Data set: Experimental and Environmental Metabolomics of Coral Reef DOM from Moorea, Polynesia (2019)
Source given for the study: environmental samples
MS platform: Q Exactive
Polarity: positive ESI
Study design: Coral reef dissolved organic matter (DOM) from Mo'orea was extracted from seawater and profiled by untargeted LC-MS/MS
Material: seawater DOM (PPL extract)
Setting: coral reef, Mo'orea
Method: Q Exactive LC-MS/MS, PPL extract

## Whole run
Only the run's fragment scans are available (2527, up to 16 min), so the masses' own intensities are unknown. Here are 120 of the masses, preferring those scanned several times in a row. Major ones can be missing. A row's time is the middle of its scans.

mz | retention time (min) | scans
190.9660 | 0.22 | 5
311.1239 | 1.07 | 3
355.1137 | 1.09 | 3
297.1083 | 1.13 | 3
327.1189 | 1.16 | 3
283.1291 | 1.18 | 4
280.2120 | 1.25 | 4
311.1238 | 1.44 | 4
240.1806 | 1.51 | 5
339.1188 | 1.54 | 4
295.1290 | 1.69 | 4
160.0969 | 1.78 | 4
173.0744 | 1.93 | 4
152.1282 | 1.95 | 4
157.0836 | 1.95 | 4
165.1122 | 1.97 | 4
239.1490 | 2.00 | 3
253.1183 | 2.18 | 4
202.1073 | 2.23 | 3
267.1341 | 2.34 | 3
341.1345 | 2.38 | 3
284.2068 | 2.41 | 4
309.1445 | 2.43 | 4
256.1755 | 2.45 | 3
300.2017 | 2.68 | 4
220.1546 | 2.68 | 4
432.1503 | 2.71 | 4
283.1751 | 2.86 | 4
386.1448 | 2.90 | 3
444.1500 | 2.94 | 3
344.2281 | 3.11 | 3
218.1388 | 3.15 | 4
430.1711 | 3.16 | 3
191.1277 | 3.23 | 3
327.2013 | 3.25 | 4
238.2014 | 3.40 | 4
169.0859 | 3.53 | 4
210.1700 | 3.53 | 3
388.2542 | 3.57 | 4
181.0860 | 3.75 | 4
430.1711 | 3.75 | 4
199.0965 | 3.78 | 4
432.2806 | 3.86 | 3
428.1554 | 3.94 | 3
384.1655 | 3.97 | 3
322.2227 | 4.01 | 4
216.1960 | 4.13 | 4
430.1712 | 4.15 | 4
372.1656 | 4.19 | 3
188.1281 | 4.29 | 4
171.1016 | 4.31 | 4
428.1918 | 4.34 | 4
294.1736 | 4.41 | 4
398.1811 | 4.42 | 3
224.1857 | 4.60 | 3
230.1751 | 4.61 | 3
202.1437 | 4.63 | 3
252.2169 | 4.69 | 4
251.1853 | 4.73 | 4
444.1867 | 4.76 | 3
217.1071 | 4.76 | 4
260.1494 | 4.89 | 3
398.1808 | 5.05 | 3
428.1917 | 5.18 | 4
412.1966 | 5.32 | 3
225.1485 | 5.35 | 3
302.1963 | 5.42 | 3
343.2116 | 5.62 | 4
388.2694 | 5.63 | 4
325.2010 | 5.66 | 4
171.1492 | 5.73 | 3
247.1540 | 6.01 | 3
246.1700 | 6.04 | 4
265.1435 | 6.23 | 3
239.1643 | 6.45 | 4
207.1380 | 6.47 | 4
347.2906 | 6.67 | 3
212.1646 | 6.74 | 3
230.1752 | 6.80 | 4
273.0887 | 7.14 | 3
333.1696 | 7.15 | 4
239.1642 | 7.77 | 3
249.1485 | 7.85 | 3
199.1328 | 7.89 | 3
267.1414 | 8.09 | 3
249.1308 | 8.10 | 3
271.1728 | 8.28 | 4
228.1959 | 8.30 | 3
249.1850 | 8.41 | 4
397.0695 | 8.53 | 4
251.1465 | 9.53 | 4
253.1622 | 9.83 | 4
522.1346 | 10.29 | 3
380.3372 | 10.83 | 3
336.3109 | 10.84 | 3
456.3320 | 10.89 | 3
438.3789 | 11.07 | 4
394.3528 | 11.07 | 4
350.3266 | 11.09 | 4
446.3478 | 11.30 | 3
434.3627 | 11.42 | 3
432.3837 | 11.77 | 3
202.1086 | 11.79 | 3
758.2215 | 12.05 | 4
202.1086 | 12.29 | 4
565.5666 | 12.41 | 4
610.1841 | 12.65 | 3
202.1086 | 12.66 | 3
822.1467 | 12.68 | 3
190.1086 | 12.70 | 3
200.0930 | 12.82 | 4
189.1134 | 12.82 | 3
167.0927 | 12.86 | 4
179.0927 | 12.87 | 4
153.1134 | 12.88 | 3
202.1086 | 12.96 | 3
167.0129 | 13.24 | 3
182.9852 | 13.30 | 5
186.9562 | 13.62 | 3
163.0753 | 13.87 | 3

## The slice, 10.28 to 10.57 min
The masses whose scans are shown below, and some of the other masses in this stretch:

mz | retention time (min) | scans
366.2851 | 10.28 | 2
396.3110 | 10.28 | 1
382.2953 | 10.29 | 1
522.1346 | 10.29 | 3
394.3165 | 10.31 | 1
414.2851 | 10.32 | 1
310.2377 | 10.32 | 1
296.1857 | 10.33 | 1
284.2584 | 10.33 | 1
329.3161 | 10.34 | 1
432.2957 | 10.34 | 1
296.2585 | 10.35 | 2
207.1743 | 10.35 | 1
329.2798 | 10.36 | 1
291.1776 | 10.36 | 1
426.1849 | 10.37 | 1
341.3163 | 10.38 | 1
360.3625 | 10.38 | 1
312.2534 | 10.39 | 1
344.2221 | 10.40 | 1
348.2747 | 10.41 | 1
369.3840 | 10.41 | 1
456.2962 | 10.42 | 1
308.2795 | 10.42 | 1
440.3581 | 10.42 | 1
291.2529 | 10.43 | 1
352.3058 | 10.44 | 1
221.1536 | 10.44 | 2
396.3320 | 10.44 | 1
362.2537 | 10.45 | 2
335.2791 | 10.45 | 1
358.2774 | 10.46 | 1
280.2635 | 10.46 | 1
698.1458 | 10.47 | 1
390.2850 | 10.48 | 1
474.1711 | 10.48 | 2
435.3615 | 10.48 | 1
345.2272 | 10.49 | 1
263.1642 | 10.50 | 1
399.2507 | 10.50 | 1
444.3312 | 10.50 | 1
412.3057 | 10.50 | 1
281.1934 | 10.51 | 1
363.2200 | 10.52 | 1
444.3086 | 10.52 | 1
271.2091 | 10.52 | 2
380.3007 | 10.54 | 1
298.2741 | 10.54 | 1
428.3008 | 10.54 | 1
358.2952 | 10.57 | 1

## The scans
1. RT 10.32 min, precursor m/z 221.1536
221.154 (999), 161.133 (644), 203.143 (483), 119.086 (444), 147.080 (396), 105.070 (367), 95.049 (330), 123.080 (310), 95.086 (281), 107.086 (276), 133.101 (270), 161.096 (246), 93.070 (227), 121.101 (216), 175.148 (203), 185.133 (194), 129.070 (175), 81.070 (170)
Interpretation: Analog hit: Walleminone | C=C1CC(O)C(O)C(C)C(=O)CC2C1CC2(C)C | [M+H-H2O]+ | delta -14.0157 | -CH2. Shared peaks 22, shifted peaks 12. That gives C14H21O2+. The link is tentative.
Peaks:
  m/z 221.154 precursor
  m/z 203.143 C14H19O+ (loss of H2O)
  m/z 185.133 C14H17+ (loss of 2 H2O)
  m/z 175.148 C13H19+ (loss of CH2O2)
  m/z 161.133 C12H17+ (loss of C2H4O2)
  m/z 161.096 C11H13O+ (loss of C3H8O)
  m/z 147.080 C10H11O+ (loss of C4H10O)
  m/z 133.101 C10H13+ (loss of C4H8O2)
  m/z 123.080 C8H11O+ (loss of C6H10O)
  m/z 121.101 C9H13+ (loss of C5H8O2)
  m/z 119.086 C9H11+ (loss of C5H10O2)
  m/z 107.086 C8H11+ (loss of C6H10O2)
  m/z 105.070 C8H9+ (loss of C6H12O2)
  m/z 95.086 C7H11+ (loss of C7H10O2)
  m/z 95.049 C6H7O+ (loss of C8H14O)
  m/z 93.070 C7H9+ (loss of C7H12O2)
  m/z 81.070 C6H9+ (loss of C8H12O2)

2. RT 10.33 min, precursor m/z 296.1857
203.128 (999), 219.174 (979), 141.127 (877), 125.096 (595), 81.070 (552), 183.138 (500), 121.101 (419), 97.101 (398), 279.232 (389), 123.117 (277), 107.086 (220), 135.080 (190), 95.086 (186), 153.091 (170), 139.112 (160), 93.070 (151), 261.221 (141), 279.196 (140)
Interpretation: Tentatively 1-O-methyl 9-O-phenyl nonanedioate, COC(=O)CCCCCCCC(=O)Oc1ccccc1 or a related isomer (C16H22O4, [M+NH4]+).
Peaks:
  m/z 219.174 C15H23O+ (loss of CH3NO3)
  m/z 203.128 C10H19O4+ (loss of C6H7N)
  m/z 183.138 C11H19O2+ (loss of C5H7NO2)
  m/z 153.091 C9H13O2+ (loss of C7H13NO2)
  m/z 141.127 C9H17O+ (loss of C7H9NO3)
  m/z 139.112 C9H15O+ (loss of C7H11NO3)
  m/z 135.080 C9H11O+ (loss of C7H15NO3)
  m/z 125.096 C8H13O+ (loss of C8H13NO3)
  m/z 123.117 C9H15+ (loss of C7H11NO4)
  m/z 121.101 C9H13+ (loss of C7H13NO4)
  m/z 107.086 C8H11+ (loss of C8H15NO4)
  m/z 97.101 C7H13+ (loss of C9H13NO4)
  m/z 95.086 C7H11+
  m/z 93.070 C7H9+
  m/z 81.070 C6H9+
Chance of each structure for C16H22O4 [M+NH4]+:
  1-O-methyl 9-O-phenyl nonanedioate, COC(=O)CCCCCCCC(=O)Oc1ccccc1 34%
  10-oxo-10-phenoxydecanoic acid, O=C(O)CCCCCCCCC(=O)Oc1ccccc1 4%
  something else 62%

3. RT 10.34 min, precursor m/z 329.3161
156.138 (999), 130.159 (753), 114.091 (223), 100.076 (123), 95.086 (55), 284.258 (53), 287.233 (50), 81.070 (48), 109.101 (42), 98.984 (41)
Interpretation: Best ion formula, uncertain: C19H41N2O2+. This spectrum alone may not be enough to confirm it.
Peaks:
  m/z 284.258 C17H34NO2+ (loss of C2H7N)
  m/z 156.138 C9H18NO+ (loss of C10H23NO)
  m/z 130.159 C8H20N+ (loss of C11H21NO2)
  m/z 114.091 C6H12NO+
  m/z 109.101 C8H13+
  m/z 100.076 C5H10NO+
  m/z 95.086 C7H11+
  m/z 81.070 C6H9+

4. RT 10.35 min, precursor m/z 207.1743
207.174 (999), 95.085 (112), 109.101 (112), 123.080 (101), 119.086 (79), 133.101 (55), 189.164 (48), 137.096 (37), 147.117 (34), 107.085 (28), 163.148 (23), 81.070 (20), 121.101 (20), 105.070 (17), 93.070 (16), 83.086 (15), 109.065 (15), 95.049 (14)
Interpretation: The ion is C14H23O+.
Peaks:
  m/z 207.174 precursor
  m/z 189.164 C14H21+ (loss of H2O)
  m/z 163.148 C12H19+ (loss of C2H4O)
  m/z 147.117 C11H15+ (loss of C3H8O)
  m/z 137.096 C9H13O+ (loss of C5H10)
  m/z 133.101 C10H13+ (loss of C4H10O)
  m/z 123.080 C8H11O+ (loss of C6H12)
  m/z 121.101 C9H13+ (loss of C5H10O)
  m/z 119.086 C9H11+ (loss of C5H12O)
  m/z 109.101 C8H13+ (loss of C6H10O)
  m/z 109.065 C7H9O+ (loss of C7H14)
  m/z 107.085 C8H11+ (loss of C6H12O)
  m/z 105.070 C8H9+ (loss of C6H14O)
  m/z 95.085 C7H11+ (loss of C7H12O)
  m/z 95.049 C6H7O+ (loss of C8H16)
  m/z 93.070 C7H9+ (loss of C7H14O)
  m/z 83.086 C6H11+ (loss of C8H12O)
  m/z 81.070 C6H9+ (loss of C8H14O)

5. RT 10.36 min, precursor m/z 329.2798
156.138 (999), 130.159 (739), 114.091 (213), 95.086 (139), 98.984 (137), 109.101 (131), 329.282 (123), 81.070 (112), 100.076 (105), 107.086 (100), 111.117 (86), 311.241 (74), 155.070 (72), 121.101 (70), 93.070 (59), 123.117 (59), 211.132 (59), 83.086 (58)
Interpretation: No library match. Tentative formulas, best first: C18H37N2O3+, score 0.48. Low-mass fragments fit 156.138 C9H18NO+, 130.159 C8H20N+, 123.117 C9H15+, 121.101 C9H13+, 114.091 C6H12NO+, 111.117 C8H15+, 109.101 C8H13+, 107.086 C8H11+, 100.076 C5H10NO+, 95.086 C7H11+, 93.070 C7H9+, 83.086 C6H11+, 81.070 C6H9+.

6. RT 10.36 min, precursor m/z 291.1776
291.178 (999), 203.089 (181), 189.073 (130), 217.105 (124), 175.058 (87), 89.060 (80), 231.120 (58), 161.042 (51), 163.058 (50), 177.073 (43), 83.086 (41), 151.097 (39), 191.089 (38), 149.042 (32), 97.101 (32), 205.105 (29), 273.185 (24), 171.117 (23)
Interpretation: Best ion formula, uncertain: C18H27OS+.
Peaks:
  m/z 291.178 precursor
  m/z 231.120 C15H19S+ (loss of C3H8O)
  m/z 217.105 C14H17S+ (loss of C4H10O)
  m/z 205.105 C13H17S+ (loss of C5H10O)
  m/z 203.089 C13H15S+ (loss of C5H12O)
  m/z 191.089 C12H15S+ (loss of C6H12O)
  m/z 189.073 C12H13S+ (loss of C6H14O)
  m/z 177.073 C11H13S+ (loss of C7H14O)
  m/z 175.058 C11H11S+ (loss of C7H16O)
  m/z 171.117 C13H15+ (loss of C5H12OS)
  m/z 163.058 C10H11S+ (loss of C8H16O)
  m/z 161.042 C10H9S+ (loss of C8H18O)
  m/z 149.042 C9H9S+ (loss of C9H18O)
  m/z 97.101 C7H13+ (loss of C11H14OS)
  m/z 83.086 C6H11+

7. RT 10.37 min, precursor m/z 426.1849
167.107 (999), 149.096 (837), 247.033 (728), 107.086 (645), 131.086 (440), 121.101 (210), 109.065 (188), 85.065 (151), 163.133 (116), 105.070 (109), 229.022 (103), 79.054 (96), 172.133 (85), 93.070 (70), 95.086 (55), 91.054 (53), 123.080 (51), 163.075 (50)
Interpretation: C18H37BrNO5+; most likely C18H33BrO5 as [M+NH4]+. No structure assigned.
Peaks:
  m/z 229.022 C10H14BrO+
  m/z 172.133 C9H18NO2+
  m/z 167.107 C10H15O2+
  m/z 163.133 C8H19O3+
  m/z 163.075 C10H11O2+
  m/z 149.096 C10H13O+
  m/z 131.086 C10H11+
  m/z 123.080 C8H11O+
  m/z 121.101 C9H13+
  m/z 109.065 C7H9O+
  m/z 107.086 C8H11+
  m/z 105.070 C8H9+
  m/z 95.086 C7H11+
  m/z 93.070 C7H9+
  m/z 91.054 C7H7+
  m/z 85.065 C5H9O+
  m/z 79.054 C6H7+

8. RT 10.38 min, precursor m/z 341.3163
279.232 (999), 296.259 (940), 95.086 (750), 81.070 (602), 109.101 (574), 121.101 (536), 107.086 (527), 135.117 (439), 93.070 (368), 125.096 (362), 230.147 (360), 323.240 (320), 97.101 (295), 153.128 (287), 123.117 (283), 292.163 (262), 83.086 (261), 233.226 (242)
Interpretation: Best ion formula, uncertain: C20H41N2O2+. This ion alone may not settle the call.
Peaks:
  m/z 296.259 C18H34NO2+ (loss of C2H7N)
  m/z 233.226 C17H29+
  m/z 153.128 C10H17O+ (loss of C10H24N2O)
  m/z 135.117 C10H15+
  m/z 125.096 C8H13O+
  m/z 123.117 C9H15+
  m/z 121.101 C9H13+
  m/z 109.101 C8H13+
  m/z 107.086 C8H11+
  m/z 97.101 C7H13+
  m/z 95.086 C7H11+
  m/z 93.070 C7H9+
  m/z 83.086 C6H11+
  m/z 81.070 C6H9+

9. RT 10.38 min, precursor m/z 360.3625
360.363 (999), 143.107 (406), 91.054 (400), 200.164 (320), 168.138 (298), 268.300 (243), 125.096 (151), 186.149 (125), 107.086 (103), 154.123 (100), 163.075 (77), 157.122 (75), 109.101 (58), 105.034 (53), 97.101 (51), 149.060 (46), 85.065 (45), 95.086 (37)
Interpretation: The ion is C25H46N+.

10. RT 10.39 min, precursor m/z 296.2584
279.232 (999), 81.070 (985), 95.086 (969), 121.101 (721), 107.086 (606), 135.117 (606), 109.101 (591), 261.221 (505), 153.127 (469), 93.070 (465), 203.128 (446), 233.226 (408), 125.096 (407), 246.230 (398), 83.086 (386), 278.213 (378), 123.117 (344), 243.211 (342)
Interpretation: Tentatively the lipid FA 18:2;O amide (C18H33NO2, [M+H]+).
Peaks:
  m/z 279.232 C18H31O2+ (loss of NH3)
  m/z 261.221 C18H29O+ (loss of H2O + NH3)
  m/z 243.211 C18H27+ (loss of 2 H2O + NH3)
  m/z 233.226 C17H29+ (loss of CH5NO2)
  m/z 153.127 C10H17O+ (loss of C8H17NO)
  m/z 135.117 C10H15+ (loss of C8H19NO2)
  m/z 125.096 C8H13O+ (loss of C10H21NO)
  m/z 123.117 C9H15+ (loss of C9H19NO2)
  m/z 121.101 C9H13+ (loss of C9H21NO2)
  m/z 109.101 C8H13+ (loss of C10H21NO2)
  m/z 107.086 C8H11+ (loss of C10H23NO2)
  m/z 95.086 C7H11+
  m/z 93.070 C7H9+
  m/z 83.086 C6H11+
  m/z 81.070 C6H9+

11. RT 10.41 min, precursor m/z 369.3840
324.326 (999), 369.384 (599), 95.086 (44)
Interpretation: [M+H]+ of C23H48N2O; probably Stearamidopropyl dimethylamine, CCCCCCCCCCCCCCCCCC(=O)NCCCN(C)C or a near isomer. Class: Fatty Acyls.
Peaks:
  m/z 369.384 precursor
  m/z 324.326 C21H42NO+ (loss of C2H7N)
  m/z 95.086 C7H11+

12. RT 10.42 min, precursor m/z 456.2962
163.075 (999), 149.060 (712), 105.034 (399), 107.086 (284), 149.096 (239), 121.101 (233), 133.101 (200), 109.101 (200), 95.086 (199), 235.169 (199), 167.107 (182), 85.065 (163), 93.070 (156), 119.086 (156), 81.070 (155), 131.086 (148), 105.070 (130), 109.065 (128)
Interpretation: C24H42NO7+; most likely C24H38O7 as [M+NH4]+. No structure assigned. This scan alone may not settle the call.
Peaks:
  m/z 235.169 C15H23O2+
  m/z 167.107 C10H15O2+
  m/z 163.075 C10H11O2+
  m/z 149.096 C10H13O+
  m/z 149.060 C9H9O2+
  m/z 133.101 C10H13+
  m/z 131.086 C10H11+
  m/z 121.101 C9H13+
  m/z 119.086 C9H11+
  m/z 109.101 C8H13+
  m/z 109.065 C7H9O+
  m/z 107.086 C8H11+
  m/z 105.070 C8H9+
  m/z 105.034 C7H5O+
  m/z 95.086 C7H11+
  m/z 93.070 C7H9+
  m/z 85.065 C5H9O+
  m/z 81.070 C6H9+

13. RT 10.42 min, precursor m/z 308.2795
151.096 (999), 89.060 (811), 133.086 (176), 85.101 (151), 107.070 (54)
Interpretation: Tentatively 2-[2-(2-decoxyethoxy)ethoxy]ethanol, CCCCCCCCCCOCCOCCOCCO or a related isomer (C16H34O4, [M+NH4]+). Class: Organooxygen compounds.
Peaks:
  m/z 151.096 C6H15O4+ (loss of C10H23N)
  m/z 107.070 C4H11O3+
  m/z 85.101 C6H13+

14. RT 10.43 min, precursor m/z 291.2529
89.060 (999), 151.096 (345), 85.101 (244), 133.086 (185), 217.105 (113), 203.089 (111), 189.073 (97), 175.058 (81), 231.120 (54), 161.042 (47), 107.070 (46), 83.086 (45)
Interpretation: Comes out with scan 13, and the two masses fit one molecule, C16H34O4, as [M+NH4]+ there and [M+H]+ here. Tentatively 2-[2-(2-decoxyethoxy)ethoxy]ethanol, CCCCCCCCCCOCCOCCOCCO or a related isomer (C16H34O4, [M+H]+). Class: Organooxygen compounds.
Peaks:
  m/z 151.096 C6H15O4+ (loss of C10H20)
  m/z 107.070 C4H11O3+ (loss of C12H24O)
  m/z 85.101 C6H13+
  m/z 83.086 C6H11+

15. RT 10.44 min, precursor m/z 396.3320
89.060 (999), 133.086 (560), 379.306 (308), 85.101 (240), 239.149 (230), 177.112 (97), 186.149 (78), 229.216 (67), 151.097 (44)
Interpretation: Tentatively 2-[2-[2-[2-(2-decoxyethoxy)ethoxy]ethoxy]ethoxy]ethanol, CCCCCCCCCCOCCOCCOCCOCCOCCO or a related isomer (C20H42O6, [M+NH4]+). Class: Organooxygen compounds.
Peaks:
  m/z 379.306 C20H43O6+ (loss of NH3)
  m/z 239.149 C10H23O6+ (loss of C10H23N)
  m/z 186.149 C10H20NO2+
  m/z 177.112 C8H17O4+
  m/z 151.097 C6H15O4+
  m/z 133.086 C6H13O3+
  m/z 89.060 C4H9O2+
  m/z 85.101 C6H13+

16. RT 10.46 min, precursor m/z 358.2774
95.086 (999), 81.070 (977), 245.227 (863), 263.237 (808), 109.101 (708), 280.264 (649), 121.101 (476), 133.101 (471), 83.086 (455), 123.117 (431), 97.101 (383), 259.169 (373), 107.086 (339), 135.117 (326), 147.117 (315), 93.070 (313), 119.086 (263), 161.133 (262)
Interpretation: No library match. Tentative formulas, best first: C20H40NO2S+, score 0.77. If right, neutral C20H39NO2S, [M+H]+. Assuming C20H40NO2S+: fragments: 280.264 C18H34NO+, 263.237 C18H31O+, 245.227 C18H29+, 161.133 C12H17+, 147.117 C11H15+, 135.117 C10H15+, 133.101 C10H13+, 123.117 C9H15+, 121.101 C9H13+, 119.086 C9H11+, 109.101 C8H13+, 107.086 C8H11+, 97.101 C7H13+, 95.086 C7H11+, 93.070 C7H9+, 83.086 C6H11+, 81.070 C6H9+.

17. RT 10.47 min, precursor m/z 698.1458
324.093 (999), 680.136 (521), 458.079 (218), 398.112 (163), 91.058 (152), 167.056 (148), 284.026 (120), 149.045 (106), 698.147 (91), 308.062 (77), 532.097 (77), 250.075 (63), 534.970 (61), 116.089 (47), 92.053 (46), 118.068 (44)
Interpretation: Level 4: C26H30F3N3O14S | [M+H]+.
Peaks:
  m/z 698.147 precursor
  m/z 680.136 C26H29F3N3O13S+ (loss of H2O)
  m/z 532.097 C24H17F3N3O8+
  m/z 250.075 C9H16NO5S+
  m/z 167.056 C5H11O6+
  m/z 149.045 C5H9O5+
  m/z 118.068 C5H12NS+
  m/z 92.053 C3H10NS+
  m/z 91.058 C4H11S+

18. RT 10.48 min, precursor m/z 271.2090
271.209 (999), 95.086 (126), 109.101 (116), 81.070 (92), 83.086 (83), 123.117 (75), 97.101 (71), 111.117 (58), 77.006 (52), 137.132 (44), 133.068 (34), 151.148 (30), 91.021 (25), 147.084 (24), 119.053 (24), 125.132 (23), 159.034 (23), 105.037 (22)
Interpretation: C16H31OS+; most likely C16H30OS as [M+H]+. No structure assigned.
Peaks:
  m/z 271.209 precursor
  m/z 151.148 C11H19+ (loss of C5H12OS)
  m/z 147.084 C7H15OS+ (loss of C9H16)
  m/z 137.132 C10H17+ (loss of C6H14OS)
  m/z 133.068 C6H13OS+ (loss of C10H18)
  m/z 125.132 C9H17+ (loss of C7H14OS)
  m/z 123.117 C9H15+ (loss of C7H16OS)
  m/z 119.053 C5H11OS+ (loss of C11H20)
  m/z 111.117 C8H15+ (loss of C8H16OS)
  m/z 109.101 C8H13+ (loss of C8H18OS)
  m/z 105.037 C4H9OS+ (loss of C12H22)
  m/z 97.101 C7H13+ (loss of C9H18OS)
  m/z 95.086 C7H11+ (loss of C9H20OS)
  m/z 91.021 C3H7OS+ (loss of C13H24)
  m/z 83.086 C6H11+ (loss of C10H20OS)
  m/z 81.070 C6H9+ (loss of C10H22OS)
  m/z 77.006 C2H5OS+ (loss of C14H26)

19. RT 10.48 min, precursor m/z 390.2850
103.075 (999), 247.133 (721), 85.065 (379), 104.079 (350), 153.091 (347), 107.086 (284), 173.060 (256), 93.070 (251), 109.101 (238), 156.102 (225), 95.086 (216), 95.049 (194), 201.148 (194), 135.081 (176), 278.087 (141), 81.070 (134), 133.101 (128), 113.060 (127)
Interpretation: The ion is C20H40NO6+. This scan alone may not settle the call.
Peaks:
  m/z 201.148 C11H21O3+ (loss of C9H19NO3)
  m/z 173.060 C11H9O2+
  m/z 156.102 C8H14NO2+
  m/z 153.091 C9H13O2+
  m/z 135.081 C9H11O+
  m/z 133.101 C10H13+
  m/z 113.060 C6H9O2+
  m/z 109.101 C8H13+
  m/z 107.086 C8H11+
  m/z 103.075 C5H11O2+
  m/z 95.086 C7H11+
  m/z 95.049 C6H7O+
  m/z 93.070 C7H9+
  m/z 85.065 C5H9O+
  m/z 81.070 C6H9+

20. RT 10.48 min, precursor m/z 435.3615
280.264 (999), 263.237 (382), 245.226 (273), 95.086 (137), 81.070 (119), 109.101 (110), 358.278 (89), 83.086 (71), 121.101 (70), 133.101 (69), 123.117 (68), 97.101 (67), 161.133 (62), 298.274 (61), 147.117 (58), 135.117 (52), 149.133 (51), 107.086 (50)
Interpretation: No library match. No formula scored well. Low-mass fragments fit 161.133 C12H17+, 149.133 C11H17+, 147.117 C11H15+, 135.117 C10H15+, 133.101 C10H13+, 123.117 C9H15+, 121.101 C9H13+, 109.101 C8H13+, 97.101 C7H13+, 95.086 C7H11+, 83.086 C6H11+, 81.070 C6H9+.

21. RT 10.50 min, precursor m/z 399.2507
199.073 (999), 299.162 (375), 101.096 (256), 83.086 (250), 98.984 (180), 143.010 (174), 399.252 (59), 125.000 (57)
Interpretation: C18H39O7P, seen as [M+H]+. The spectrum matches Tri(butoxyethyl)phosphate, O(CCOCCCC)P(=O)(OCCOCCCC)OCCOCCCC (MSI level 2). Isomers are not excluded. Belongs to Organic phosphoric acids and derivatives.
Peaks:
  m/z 399.252 precursor
  m/z 299.162 C12H28O6P+ from *OP(=O)(OCCOCCCC)OCCOCCCC
  m/z 199.073 C6H16O5P+
  m/z 143.010 C2H8O5P+
  m/z 125.000 C2H6O4P+
  m/z 101.096 C6H13O+ from *CCOCCCC
  m/z 98.984 H4O4P+
  m/z 83.086 C6H11+

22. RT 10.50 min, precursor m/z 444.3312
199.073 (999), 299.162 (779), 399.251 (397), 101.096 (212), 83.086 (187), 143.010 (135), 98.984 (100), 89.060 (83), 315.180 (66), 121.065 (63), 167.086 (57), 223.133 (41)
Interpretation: C24H46NO6+; most likely C24H42O6 as [M+NH4]+. No structure assigned. Much of the strong signal is not assigned to this ion.

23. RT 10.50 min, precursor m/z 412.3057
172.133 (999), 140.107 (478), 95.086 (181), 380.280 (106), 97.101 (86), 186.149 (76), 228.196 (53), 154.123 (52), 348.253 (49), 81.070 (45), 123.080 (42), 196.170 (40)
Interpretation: The ion is C23H42NO5+.
Peaks:
  m/z 380.280 C22H38NO4+ (loss of CH4O)
  m/z 348.253 C21H34NO3+
  m/z 228.196 C13H26NO2+ (loss of C10H16O3)
  m/z 196.170 C12H22NO+
  m/z 186.149 C10H20NO2+
  m/z 172.133 C9H18NO2+
  m/z 154.123 C9H16NO+
  m/z 140.107 C8H14NO+
  m/z 123.080 C8H11O+
  m/z 97.101 C7H13+
  m/z 95.086 C7H11+
  m/z 81.070 C6H9+

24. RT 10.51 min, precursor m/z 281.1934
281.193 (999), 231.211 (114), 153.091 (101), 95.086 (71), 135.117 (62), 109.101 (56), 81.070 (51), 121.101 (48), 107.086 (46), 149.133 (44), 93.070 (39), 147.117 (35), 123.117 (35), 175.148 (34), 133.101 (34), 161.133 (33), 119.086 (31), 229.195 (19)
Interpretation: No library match. No formula scored well. Low-mass fragments fit 161.133 C12H17+, 149.133 C11H17+, 147.117 C11H15+, 135.117 C10H15+, 133.101 C10H13+, 123.117 C9H15+, 121.101 C9H13+, 119.086 C9H11+, 109.101 C8H13+, 107.086 C8H11+, 95.086 C7H11+, 93.070 C7H9+, 81.070 C6H9+.

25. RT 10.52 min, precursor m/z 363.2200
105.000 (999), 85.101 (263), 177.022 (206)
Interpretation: C18H35O5S+; most likely C18H34O5S as [M+H]+. No structure assigned. Class: Carboxylic acids and derivatives.
Peaks:
  m/z 177.022 C6H9O4S+ (loss of C12H26O)
  m/z 105.000 C3H5O2S+
  m/z 85.101 C6H13+
Chance of each structure for C18H34O5S [M+H]+:
  CCCCCCCCCCCCOC(=O)CCS(=O)CCC(=O)O (in silico) 12%
  something else 88%

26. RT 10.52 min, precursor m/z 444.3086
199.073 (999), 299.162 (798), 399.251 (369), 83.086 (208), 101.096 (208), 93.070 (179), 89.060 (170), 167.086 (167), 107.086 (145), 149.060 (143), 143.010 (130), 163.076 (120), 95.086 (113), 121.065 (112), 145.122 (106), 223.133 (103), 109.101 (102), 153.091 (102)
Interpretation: C20H47NO7P+; most likely C20H43O7P as [M+NH4]+. No structure assigned. This scan alone may not settle the call.
Peaks:
  m/z 399.251 C18H40O7P+ (loss of C2H7N)
  m/z 299.162 C12H28O6P+ (loss of C8H19NO)
  m/z 223.133 C13H19O3+
  m/z 199.073 C6H16O5P+
  m/z 167.086 C13H11+
  m/z 163.076 C10H11O2+
  m/z 153.091 C9H13O2+
  m/z 149.060 C9H9O2+
  m/z 145.122 C8H17O2+
  m/z 143.010 C2H8O5P+
  m/z 121.065 C8H9O+
  m/z 109.101 C8H13+
  m/z 107.086 C8H11+
  m/z 101.096 C6H13O+
  m/z 95.086 C7H11+
  m/z 93.070 C7H9+
  m/z 89.060 C4H9O2+
  m/z 83.086 C6H11+

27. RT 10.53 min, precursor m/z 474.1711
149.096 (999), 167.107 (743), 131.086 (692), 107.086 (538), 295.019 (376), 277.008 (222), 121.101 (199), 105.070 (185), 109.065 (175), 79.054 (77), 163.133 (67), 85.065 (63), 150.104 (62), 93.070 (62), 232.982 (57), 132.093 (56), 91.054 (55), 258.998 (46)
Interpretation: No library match. No formula scored well. Low-mass fragments fit 167.107 C10H15O2+, 163.133 C8H19O3+, 149.096 C10H13O+, 131.086 C10H11+, 121.101 C9H13+, 109.065 C7H9O+, 107.086 C8H11+, 105.070 C8H9+, 93.070 C7H9+, 91.054 C7H7+, 85.065 C5H9O+, 79.054 C6H7+.

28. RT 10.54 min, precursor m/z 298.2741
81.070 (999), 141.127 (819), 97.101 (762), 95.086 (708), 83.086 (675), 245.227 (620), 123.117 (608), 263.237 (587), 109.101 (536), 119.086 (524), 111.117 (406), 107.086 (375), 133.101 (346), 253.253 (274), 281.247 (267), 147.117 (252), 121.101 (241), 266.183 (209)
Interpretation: The ion is C18H36NO2+. Class: Fatty Acyls.
Peaks:
  m/z 281.247 C18H33O2+ (loss of NH3)
  m/z 263.237 C18H31O+ (loss of H2O + NH3)
  m/z 253.253 C17H33O+ (loss of CH3NO)
  m/z 245.227 C18H29+ (loss of 2 H2O + NH3)
  m/z 147.117 C11H15+
  m/z 141.127 C9H17O+ (loss of C9H19NO)
  m/z 133.101 C10H13+
  m/z 123.117 C9H15+ (loss of C9H21NO2)
  m/z 121.101 C9H13+
  m/z 119.086 C9H11+
  m/z 111.117 C8H15+ (loss of C10H21NO2)
  m/z 109.101 C8H13+ (loss of C10H23NO2)
  m/z 107.086 C8H11+
  m/z 97.101 C7H13+
  m/z 95.086 C7H11+
  m/z 83.086 C6H11+
  m/z 81.070 C6H9+

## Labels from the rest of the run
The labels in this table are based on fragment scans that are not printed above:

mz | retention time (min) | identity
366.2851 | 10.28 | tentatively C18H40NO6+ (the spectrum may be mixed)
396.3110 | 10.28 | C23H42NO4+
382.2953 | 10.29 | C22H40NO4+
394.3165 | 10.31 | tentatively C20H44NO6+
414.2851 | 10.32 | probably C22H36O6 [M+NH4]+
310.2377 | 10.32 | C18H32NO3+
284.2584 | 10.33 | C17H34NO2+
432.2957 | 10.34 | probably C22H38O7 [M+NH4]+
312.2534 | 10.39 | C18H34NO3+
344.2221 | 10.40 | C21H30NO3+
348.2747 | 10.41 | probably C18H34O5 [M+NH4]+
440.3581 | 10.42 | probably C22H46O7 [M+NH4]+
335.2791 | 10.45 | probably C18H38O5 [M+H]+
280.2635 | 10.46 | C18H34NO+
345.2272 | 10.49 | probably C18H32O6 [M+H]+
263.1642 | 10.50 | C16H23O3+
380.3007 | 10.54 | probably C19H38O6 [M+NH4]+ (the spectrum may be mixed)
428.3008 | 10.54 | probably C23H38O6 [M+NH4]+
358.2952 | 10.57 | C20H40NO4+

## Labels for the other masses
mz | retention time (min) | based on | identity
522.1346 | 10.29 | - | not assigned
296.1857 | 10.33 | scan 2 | tentatively 1-O-methyl 9-O-phenyl nonanedioate or an isomer, C16H22O4 [M+NH4]+
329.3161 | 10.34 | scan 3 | tentatively C19H41N2O2+
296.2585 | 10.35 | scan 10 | tentatively FA 18:2;O amide, C18H33NO2 [M+H]+
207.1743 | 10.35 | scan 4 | C14H23O+
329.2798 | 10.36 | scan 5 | not assigned
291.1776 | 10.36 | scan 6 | tentatively C18H27OS+
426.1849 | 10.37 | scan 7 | probably C18H33BrO5 [M+NH4]+
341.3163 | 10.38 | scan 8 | tentatively C20H41N2O2+
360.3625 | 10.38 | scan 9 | probably C25H46N+
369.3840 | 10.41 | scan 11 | likely Stearamidopropyl dimethylamine or an isomer, C23H48N2O [M+H]+, usually a lab contaminant
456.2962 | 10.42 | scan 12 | probably C24H38O7 [M+NH4]+
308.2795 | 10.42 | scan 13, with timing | probably [M+NH4]+ of the molecule that gives 291.2529 (tentatively 2-[2-(2-decoxyethoxy)ethoxy]ethanol or an isomer), usually a lab contaminant
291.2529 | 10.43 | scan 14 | tentatively 2-[2-(2-decoxyethoxy)ethoxy]ethanol or an isomer, C16H34O4 [M+H]+, usually a lab contaminant
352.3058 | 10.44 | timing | probably [M+NH4]+ of the molecule that gives 335.2791 (C18H38O5)
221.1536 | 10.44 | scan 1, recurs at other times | C14H21O2+ (perhaps background, or a peak's tail)
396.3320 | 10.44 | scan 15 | tentatively 2-[2-[2-[2-(2-decoxyethoxy)ethoxy]ethoxy]ethoxy]ethanol or an isomer, C20H42O6 [M+NH4]+, usually a lab contaminant
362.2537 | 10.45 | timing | probably [M+NH4]+ of the molecule that gives 345.2272 (C18H32O6)
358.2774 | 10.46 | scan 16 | not assigned
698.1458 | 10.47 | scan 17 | probably C26H30F3N3O14S [M+H]+
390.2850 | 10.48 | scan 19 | probably C20H40NO6+
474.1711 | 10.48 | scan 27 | not assigned
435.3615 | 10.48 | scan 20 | not assigned
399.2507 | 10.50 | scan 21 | putatively Tri(butoxyethyl)phosphate, C18H39O7P [M+H]+, usually a lab contaminant
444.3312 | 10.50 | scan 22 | probably C24H42O6 [M+NH4]+ (the spectrum may be mixed)
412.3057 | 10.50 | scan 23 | C23H42NO5+
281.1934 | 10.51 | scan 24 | not assigned
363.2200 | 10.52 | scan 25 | probably C18H34O5S [M+H]+
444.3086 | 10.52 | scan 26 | probably C20H43O7P [M+NH4]+
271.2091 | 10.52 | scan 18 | probably C16H30OS [M+H]+
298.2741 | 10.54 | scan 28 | C18H36NO2+

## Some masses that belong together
- At 10.43 min, 2 masses probably come from one molecule, tentatively 2-[2-(2-decoxyethoxy)ethoxy]ethanol or an isomer (C16H34O4), usually a lab contaminant: 291.2529 [M+H]+ and 308.2795 [M+NH4]+.
- At 10.45 min, 2 masses probably come from one molecule, C18H38O5: 335.2791 [M+H]+ and 352.3058 [M+NH4]+.
- At 10.49 min, 2 masses probably come from one molecule, C18H32O6: 345.2272 [M+H]+ and 362.2537 [M+NH4]+.